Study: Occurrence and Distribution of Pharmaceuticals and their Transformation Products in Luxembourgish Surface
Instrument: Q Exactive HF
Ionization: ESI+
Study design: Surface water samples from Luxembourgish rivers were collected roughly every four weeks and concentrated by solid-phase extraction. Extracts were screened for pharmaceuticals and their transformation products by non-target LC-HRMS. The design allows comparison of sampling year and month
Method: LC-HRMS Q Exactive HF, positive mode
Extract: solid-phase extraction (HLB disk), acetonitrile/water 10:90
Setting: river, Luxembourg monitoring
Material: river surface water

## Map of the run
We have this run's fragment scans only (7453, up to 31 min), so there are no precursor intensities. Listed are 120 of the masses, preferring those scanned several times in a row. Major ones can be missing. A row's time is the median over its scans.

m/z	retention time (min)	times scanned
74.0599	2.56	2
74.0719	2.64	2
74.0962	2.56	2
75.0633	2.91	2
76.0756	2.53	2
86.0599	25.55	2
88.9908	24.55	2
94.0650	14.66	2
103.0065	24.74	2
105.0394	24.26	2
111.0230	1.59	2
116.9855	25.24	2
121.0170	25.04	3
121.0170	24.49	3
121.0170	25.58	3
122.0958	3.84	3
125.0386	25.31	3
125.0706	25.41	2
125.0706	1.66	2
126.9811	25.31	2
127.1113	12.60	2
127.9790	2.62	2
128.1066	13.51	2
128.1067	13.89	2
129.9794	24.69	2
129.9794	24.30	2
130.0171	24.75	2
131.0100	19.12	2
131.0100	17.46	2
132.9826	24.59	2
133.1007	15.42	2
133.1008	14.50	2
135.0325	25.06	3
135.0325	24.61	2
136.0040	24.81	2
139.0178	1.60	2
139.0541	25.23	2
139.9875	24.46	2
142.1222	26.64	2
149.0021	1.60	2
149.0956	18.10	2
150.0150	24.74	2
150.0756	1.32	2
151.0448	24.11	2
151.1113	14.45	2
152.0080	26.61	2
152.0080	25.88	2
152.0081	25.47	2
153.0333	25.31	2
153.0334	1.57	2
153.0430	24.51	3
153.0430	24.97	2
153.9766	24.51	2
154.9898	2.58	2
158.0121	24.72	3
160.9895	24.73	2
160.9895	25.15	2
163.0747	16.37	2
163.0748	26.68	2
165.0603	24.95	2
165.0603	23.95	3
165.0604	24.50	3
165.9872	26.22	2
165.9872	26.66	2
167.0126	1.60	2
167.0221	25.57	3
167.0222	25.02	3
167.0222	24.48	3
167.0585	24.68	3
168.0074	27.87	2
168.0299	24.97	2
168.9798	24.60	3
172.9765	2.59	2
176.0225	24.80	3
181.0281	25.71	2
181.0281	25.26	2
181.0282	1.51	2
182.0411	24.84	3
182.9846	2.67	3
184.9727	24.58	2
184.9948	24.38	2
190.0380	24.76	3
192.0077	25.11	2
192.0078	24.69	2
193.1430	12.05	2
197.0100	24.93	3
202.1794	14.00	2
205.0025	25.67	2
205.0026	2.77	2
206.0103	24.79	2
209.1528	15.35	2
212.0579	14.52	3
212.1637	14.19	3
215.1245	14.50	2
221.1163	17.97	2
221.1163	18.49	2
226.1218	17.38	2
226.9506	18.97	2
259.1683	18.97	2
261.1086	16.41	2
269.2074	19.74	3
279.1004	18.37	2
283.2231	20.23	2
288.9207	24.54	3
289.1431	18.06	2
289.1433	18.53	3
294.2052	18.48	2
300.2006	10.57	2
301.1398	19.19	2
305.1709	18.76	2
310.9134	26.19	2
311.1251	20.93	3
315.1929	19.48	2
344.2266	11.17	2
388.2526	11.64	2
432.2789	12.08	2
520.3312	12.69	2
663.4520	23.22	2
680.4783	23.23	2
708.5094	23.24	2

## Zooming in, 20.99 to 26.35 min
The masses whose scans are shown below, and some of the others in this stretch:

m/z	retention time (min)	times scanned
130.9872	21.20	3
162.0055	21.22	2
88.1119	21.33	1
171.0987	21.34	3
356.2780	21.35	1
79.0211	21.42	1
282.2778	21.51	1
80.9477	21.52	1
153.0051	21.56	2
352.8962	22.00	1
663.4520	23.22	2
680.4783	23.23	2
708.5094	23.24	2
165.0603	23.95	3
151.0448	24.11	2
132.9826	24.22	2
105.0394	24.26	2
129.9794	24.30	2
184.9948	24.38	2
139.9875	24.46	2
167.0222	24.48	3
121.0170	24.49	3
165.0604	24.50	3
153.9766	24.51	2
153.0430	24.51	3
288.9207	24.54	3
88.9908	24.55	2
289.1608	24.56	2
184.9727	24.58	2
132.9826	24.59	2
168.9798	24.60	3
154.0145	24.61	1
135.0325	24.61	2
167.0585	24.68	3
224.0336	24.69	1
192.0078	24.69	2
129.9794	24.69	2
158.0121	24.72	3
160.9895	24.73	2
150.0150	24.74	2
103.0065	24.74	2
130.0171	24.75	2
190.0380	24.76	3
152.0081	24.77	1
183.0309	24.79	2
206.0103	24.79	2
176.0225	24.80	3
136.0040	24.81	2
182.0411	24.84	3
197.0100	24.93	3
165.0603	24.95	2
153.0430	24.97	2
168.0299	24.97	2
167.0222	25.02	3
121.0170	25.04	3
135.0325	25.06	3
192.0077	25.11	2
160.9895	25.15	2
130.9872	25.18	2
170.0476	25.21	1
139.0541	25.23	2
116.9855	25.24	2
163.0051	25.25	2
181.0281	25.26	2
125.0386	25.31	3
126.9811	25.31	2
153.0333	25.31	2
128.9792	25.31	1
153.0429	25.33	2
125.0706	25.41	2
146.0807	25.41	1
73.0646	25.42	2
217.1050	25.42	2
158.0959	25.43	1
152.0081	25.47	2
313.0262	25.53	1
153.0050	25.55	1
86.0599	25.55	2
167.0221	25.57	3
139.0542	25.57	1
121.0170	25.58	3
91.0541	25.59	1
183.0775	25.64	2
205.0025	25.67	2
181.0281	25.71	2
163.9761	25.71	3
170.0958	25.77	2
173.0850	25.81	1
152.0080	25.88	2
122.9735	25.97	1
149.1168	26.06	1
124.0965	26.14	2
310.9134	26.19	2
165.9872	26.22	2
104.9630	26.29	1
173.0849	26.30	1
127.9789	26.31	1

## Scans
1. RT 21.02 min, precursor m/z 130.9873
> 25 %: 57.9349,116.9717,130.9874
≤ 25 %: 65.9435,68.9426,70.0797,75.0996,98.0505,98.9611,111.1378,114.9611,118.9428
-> Likely inorganic or metal-containing ion.

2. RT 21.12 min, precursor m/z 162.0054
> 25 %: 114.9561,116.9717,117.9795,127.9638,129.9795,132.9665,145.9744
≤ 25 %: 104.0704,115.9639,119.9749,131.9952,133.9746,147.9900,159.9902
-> Likely inorganic or metal-containing ion.

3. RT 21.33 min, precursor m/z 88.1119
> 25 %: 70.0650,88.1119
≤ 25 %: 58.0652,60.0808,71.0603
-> The ion is C5H14N+.

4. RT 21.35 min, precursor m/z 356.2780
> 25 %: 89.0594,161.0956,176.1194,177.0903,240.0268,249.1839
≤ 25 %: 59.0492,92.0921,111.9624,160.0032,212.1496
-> Small ions: 89.0594 C4H9O2+, 59.0492 C3H7O+. Possible markers: 89.0594 (polyethylene glycol unit).

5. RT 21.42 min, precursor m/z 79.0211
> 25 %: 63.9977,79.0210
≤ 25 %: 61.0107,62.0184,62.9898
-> Best structure, with high confidence: Dimethyl sulfoxide, C[S+](C)[O-] (C2H6OS, [M+H]+).
Peak formulas, by exact mass:
- 61.0107 C2H5S+ (H2O lost)
- 79.0210 C2H7OS+ (precursor)
Ranked candidates for C2H6OS [M+H]+:
- Dimethyl sulfoxide, C[S+](C)[O-], p=0.90
- other, p=0.10

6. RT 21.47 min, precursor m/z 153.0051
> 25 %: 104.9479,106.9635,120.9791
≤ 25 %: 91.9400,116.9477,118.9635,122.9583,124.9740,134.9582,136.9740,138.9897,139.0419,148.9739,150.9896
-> Likely inorganic or metal-containing ion.

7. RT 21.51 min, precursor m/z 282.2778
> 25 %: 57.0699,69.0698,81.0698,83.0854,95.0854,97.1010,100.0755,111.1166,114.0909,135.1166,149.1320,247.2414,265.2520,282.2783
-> A weak lead: FA 18:1 amide, C18H35NO, [M+H]+.
Peak formulas, by exact mass:
- 57.0699 C4H9+
- 69.0698 C5H9+
- 81.0698 C6H9+
- 83.0854 C6H11+
- 95.0854 C7H11+
- 97.1010 C7H13+
- 100.0755 C5H10NO+
- 111.1166 C8H15+
- 114.0909 C6H12NO+
- 135.1166 C10H15+
- 149.1320 C11H17+
- 247.2414 C18H31+ (H2O + NH3 lost)
- 265.2520 C18H33O+ (NH3 lost)
- 282.2783 C18H36NO+ (precursor)

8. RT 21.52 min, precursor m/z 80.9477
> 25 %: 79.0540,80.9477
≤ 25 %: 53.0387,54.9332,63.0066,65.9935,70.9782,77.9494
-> No annotation.

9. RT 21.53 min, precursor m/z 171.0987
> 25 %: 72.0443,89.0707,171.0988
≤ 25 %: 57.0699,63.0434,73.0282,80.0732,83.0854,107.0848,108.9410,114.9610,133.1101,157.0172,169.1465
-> Small ions: 57.0699 C4H9+.

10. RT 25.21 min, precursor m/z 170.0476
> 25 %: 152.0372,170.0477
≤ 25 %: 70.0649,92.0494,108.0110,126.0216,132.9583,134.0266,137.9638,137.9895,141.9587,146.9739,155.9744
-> Tentatively 2-(2-hydroxyethylamino)ethanesulfonic acid, O=S(=O)(O)CCNCCO or a related isomer (C4H11NO4S, [M+H]+). Likely class: Organic sulfonic acids and derivatives.
Peak formulas, by exact mass:
- 70.0649 C4H8N+
- 108.0110 C2H6NO2S+ (C2H6O2 lost)
- 134.0266 C4H8NO2S+ (2 H2O lost)
- 152.0372 C4H10NO3S+ (H2O lost)
- 170.0477 C4H12NO4S+ (precursor)
Ranked candidates for C4H11NO4S [M+H]+:
- 2-(2-hydroxyethylamino)ethanesulfonic acid, O=S(=O)(O)CCNCCO, p=0.44
- other, p=0.56

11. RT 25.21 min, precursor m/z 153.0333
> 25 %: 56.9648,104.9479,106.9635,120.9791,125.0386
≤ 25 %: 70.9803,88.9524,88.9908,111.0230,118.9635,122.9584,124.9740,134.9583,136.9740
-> Mass differences fit CO to 125.0386, C2H2O to 111.0230.

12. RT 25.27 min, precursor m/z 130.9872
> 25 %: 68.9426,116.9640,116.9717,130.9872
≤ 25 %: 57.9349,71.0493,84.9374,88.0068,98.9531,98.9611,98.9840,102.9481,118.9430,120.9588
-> Likely inorganic or metal-containing ion.

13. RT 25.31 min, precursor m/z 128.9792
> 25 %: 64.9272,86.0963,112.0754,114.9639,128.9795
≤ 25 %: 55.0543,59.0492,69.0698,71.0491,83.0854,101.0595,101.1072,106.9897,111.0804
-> Unknown.

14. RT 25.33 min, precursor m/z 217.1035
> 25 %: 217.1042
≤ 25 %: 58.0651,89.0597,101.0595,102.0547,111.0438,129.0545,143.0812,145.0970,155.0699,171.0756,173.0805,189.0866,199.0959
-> Ion formula probably C8H18NaO5+.

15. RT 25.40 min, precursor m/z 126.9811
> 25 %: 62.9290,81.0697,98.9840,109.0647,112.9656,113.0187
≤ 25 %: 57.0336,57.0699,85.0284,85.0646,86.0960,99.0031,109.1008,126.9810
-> Likely copper adduct ion: CuC2H8O2+.

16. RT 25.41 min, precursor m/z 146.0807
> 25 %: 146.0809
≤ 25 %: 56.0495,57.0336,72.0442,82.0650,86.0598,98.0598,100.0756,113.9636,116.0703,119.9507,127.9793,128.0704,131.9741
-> C6H12NO3+; most likely C6H11NO3 as [M+H]+. No structure assigned.
Peak formulas, by exact mass:
- 56.0495 C3H6N+ (C3H6O3 lost)
- 57.0336 C3H5O+ (C3H7NO2 lost)
- 72.0442 C3H6NO+ (C3H6O2 lost)
- 82.0650 C5H8N+ (CH2O2 + H2O lost)
- 86.0598 C4H8NO+ (C2H4O2 lost)
- 98.0598 C5H8NO+ (CH4O2 lost)
- 100.0756 C5H10NO+ (CH2O2 lost)
- 116.0703 C5H10NO2+ (CH2O lost)
- 128.0704 C6H10NO2+ (H2O lost)
- 146.0809 C6H12NO3+ (precursor)

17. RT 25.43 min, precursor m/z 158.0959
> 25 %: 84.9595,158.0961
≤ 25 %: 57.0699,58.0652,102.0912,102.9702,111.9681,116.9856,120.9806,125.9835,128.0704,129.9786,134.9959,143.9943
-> Unassigned.

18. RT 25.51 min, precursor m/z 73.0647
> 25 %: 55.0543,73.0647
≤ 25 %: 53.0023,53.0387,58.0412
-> C4H9O+; most likely C4H8O as [M+H]+. No structure assigned. Likely class: Organooxygen compounds.
Peak formulas, by exact mass:
- 55.0543 C4H7+ (H2O lost)
- 73.0647 C4H9O+ (precursor)
Ranked candidates for C4H8O [M+H]+:
- Butanone, CCC(C)=O, p=0.47
- 2-methylpropanal, CC(C)C=O, p=0.11
- other, p=0.42

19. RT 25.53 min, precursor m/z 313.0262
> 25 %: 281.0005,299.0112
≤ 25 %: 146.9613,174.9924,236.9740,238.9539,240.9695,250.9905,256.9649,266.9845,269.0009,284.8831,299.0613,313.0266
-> Likely iron adduct ion: FeC14H13N2O3+.

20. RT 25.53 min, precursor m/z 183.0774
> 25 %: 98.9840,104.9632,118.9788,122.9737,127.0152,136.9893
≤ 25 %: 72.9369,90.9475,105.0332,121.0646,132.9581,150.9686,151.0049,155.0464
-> The ion is C6H16O4P+. Some main peaks are unassigned, so the spectrum may be mixed.

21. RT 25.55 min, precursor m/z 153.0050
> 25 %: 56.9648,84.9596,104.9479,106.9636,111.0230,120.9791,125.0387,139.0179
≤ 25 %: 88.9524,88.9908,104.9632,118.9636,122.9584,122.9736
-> Likely inorganic or metal-containing ion.

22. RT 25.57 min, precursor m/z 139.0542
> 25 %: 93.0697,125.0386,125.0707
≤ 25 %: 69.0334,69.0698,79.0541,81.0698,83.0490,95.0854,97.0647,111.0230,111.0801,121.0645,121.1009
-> Mass differences fit C2H4 to 111.0230.

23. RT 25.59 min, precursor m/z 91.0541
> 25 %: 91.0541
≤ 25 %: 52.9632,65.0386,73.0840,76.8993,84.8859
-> Ion formula probably C7H7+. This scan alone may not settle the call.

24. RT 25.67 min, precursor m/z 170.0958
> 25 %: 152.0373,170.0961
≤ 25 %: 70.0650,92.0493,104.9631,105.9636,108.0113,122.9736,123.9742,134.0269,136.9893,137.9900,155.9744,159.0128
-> Likely calcium adduct ion: CaC6H16N3+.

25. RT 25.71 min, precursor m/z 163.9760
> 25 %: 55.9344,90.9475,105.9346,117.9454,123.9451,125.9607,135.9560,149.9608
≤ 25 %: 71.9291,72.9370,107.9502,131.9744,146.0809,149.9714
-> Likely inorganic or metal-containing ion.

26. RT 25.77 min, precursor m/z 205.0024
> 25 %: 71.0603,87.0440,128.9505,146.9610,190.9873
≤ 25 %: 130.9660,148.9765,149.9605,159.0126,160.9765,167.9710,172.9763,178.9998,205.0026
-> Likely iron adduct ion: FeC5H11NO4+.

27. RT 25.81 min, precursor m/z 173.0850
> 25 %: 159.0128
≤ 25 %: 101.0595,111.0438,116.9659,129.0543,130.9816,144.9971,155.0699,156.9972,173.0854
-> Unknown.

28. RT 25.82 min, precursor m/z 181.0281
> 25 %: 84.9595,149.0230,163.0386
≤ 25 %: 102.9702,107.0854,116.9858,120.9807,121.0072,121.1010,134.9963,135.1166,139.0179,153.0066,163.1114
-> Likely calcium adduct ion: CaC6H9N2O2+.

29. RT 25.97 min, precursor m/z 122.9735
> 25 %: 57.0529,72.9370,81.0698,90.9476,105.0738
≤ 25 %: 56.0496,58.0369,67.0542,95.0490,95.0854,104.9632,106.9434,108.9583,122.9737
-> Mass differences fit H2O to 104.9632, CH4O to 90.9476.

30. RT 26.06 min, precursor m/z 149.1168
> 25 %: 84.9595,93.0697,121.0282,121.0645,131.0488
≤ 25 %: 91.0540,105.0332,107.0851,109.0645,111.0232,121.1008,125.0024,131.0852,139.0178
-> Unknown.

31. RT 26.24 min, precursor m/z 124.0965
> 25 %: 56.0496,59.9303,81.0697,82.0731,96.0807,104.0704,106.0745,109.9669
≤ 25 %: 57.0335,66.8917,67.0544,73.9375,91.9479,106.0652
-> No confident match or formula.

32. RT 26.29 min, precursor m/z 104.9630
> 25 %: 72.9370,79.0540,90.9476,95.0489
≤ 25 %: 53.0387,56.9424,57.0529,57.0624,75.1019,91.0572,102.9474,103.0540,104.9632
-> Likely iron adduct ion: FeCH5O2+.

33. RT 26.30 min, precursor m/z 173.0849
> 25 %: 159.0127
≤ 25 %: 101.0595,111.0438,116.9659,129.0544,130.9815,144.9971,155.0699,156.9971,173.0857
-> Not annotated.

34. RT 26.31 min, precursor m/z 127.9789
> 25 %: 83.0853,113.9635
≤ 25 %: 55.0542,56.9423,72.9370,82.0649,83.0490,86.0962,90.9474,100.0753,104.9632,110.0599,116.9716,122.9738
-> Unknown.

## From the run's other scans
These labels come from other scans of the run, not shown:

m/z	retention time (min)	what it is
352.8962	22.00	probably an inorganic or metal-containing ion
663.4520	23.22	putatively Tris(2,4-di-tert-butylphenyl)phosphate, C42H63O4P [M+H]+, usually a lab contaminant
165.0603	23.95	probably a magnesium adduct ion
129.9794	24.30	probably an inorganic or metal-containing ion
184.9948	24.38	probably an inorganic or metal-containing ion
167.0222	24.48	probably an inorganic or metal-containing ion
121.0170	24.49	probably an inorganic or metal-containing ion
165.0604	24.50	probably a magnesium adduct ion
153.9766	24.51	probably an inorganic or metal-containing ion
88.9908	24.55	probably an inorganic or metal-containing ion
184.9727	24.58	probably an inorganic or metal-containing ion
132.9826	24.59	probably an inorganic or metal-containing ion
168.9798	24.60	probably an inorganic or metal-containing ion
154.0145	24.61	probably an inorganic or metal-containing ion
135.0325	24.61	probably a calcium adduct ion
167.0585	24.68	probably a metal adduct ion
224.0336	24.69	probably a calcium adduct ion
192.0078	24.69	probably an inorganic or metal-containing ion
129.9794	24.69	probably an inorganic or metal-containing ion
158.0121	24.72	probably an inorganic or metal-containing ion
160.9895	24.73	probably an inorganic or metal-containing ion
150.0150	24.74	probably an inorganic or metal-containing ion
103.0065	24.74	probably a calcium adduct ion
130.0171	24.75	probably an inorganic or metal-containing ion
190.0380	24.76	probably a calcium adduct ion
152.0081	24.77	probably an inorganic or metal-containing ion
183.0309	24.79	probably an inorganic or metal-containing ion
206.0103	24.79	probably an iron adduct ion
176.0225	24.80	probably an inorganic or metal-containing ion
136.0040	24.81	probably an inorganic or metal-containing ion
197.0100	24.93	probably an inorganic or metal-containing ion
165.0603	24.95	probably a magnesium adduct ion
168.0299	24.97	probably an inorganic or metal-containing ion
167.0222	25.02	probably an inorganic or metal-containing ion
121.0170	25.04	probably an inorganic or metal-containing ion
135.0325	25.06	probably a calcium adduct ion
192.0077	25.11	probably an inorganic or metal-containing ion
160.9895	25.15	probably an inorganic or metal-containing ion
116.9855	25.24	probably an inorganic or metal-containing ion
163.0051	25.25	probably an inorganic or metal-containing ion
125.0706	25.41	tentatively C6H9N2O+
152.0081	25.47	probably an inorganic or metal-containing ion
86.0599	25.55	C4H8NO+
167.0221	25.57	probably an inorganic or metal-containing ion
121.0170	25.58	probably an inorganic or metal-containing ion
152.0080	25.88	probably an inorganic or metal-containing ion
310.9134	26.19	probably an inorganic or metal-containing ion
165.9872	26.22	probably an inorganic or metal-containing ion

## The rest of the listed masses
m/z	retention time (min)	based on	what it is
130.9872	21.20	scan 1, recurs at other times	probably an inorganic or metal-containing ion (perhaps background, or a peak's tail)
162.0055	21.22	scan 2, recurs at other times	probably an inorganic or metal-containing ion (perhaps background, or a peak's tail)
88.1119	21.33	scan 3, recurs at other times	probably C5H14N+ (perhaps background, or a peak's tail)
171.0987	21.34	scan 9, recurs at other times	unlabelled (perhaps background, or a peak's tail)
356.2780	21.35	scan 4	unlabelled
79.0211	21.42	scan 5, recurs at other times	Dimethyl sulfoxide, C2H6OS [M+H]+, usually a lab contaminant (perhaps background, or a peak's tail)
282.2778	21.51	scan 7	tentatively FA 18:1 amide, C18H35NO [M+H]+, usually a lab contaminant
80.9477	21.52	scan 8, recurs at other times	unlabelled (perhaps background, or a peak's tail)
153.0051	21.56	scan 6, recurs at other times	probably an inorganic or metal-containing ion (perhaps background, or a peak's tail)
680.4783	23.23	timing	probably [M+NH4]+ of the molecule that gives 663.4520 (putatively Tris(2,4-di-tert-butylphenyl)phosphate), usually a lab contaminant
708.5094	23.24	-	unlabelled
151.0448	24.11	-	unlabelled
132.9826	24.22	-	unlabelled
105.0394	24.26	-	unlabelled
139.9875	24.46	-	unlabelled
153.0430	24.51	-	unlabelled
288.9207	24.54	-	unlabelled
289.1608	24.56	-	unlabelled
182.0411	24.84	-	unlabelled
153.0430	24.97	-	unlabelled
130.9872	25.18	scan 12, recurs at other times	probably an inorganic or metal-containing ion (perhaps background, or a peak's tail)
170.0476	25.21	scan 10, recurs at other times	tentatively 2-(2-hydroxyethylamino)ethanesulfonic acid or an isomer, C4H11NO4S [M+H]+ (perhaps background, or a peak's tail)
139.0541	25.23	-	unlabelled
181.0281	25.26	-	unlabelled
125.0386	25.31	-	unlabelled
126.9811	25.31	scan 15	probably a copper adduct ion
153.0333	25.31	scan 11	unlabelled
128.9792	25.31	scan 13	unlabelled
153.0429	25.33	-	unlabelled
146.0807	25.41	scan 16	probably C6H11NO3 [M+H]+
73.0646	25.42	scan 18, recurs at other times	probably C4H8O [M+H]+ (perhaps background, or a peak's tail)
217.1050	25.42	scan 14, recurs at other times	tentatively C8H18NaO5+ (perhaps background, or a peak's tail)
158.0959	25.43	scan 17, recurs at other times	unlabelled (perhaps background, or a peak's tail)
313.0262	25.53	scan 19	probably an iron adduct ion
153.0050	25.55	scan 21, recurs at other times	probably an inorganic or metal-containing ion (perhaps background, or a peak's tail)
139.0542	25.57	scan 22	unlabelled
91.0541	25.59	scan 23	tentatively C7H7+
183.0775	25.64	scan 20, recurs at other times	probably C6H16O4P+ (the spectrum may be mixed) (perhaps background, or a peak's tail)
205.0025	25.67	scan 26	probably an iron adduct ion
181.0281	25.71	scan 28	probably a calcium adduct ion
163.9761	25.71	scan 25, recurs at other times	probably an inorganic or metal-containing ion (perhaps background, or a peak's tail)
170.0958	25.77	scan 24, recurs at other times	probably a calcium adduct ion (perhaps background, or a peak's tail)
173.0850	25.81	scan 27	unlabelled
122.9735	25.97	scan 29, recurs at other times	unlabelled (perhaps background, or a peak's tail)
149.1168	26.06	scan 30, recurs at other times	unlabelled (perhaps background, or a peak's tail)
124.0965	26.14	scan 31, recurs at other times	unlabelled (perhaps background, or a peak's tail)
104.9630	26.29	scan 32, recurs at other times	probably an iron adduct ion (perhaps background, or a peak's tail)
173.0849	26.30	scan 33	unlabelled
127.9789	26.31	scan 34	unlabelled

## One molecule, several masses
- At 23.22 min, 2 masses probably come from one molecule, putatively Tris(2,4-di-tert-butylphenyl)phosphate (C42H63O4P), usually a lab contaminant: 663.4520 [M+H]+ and 680.4783 [M+NH4]+.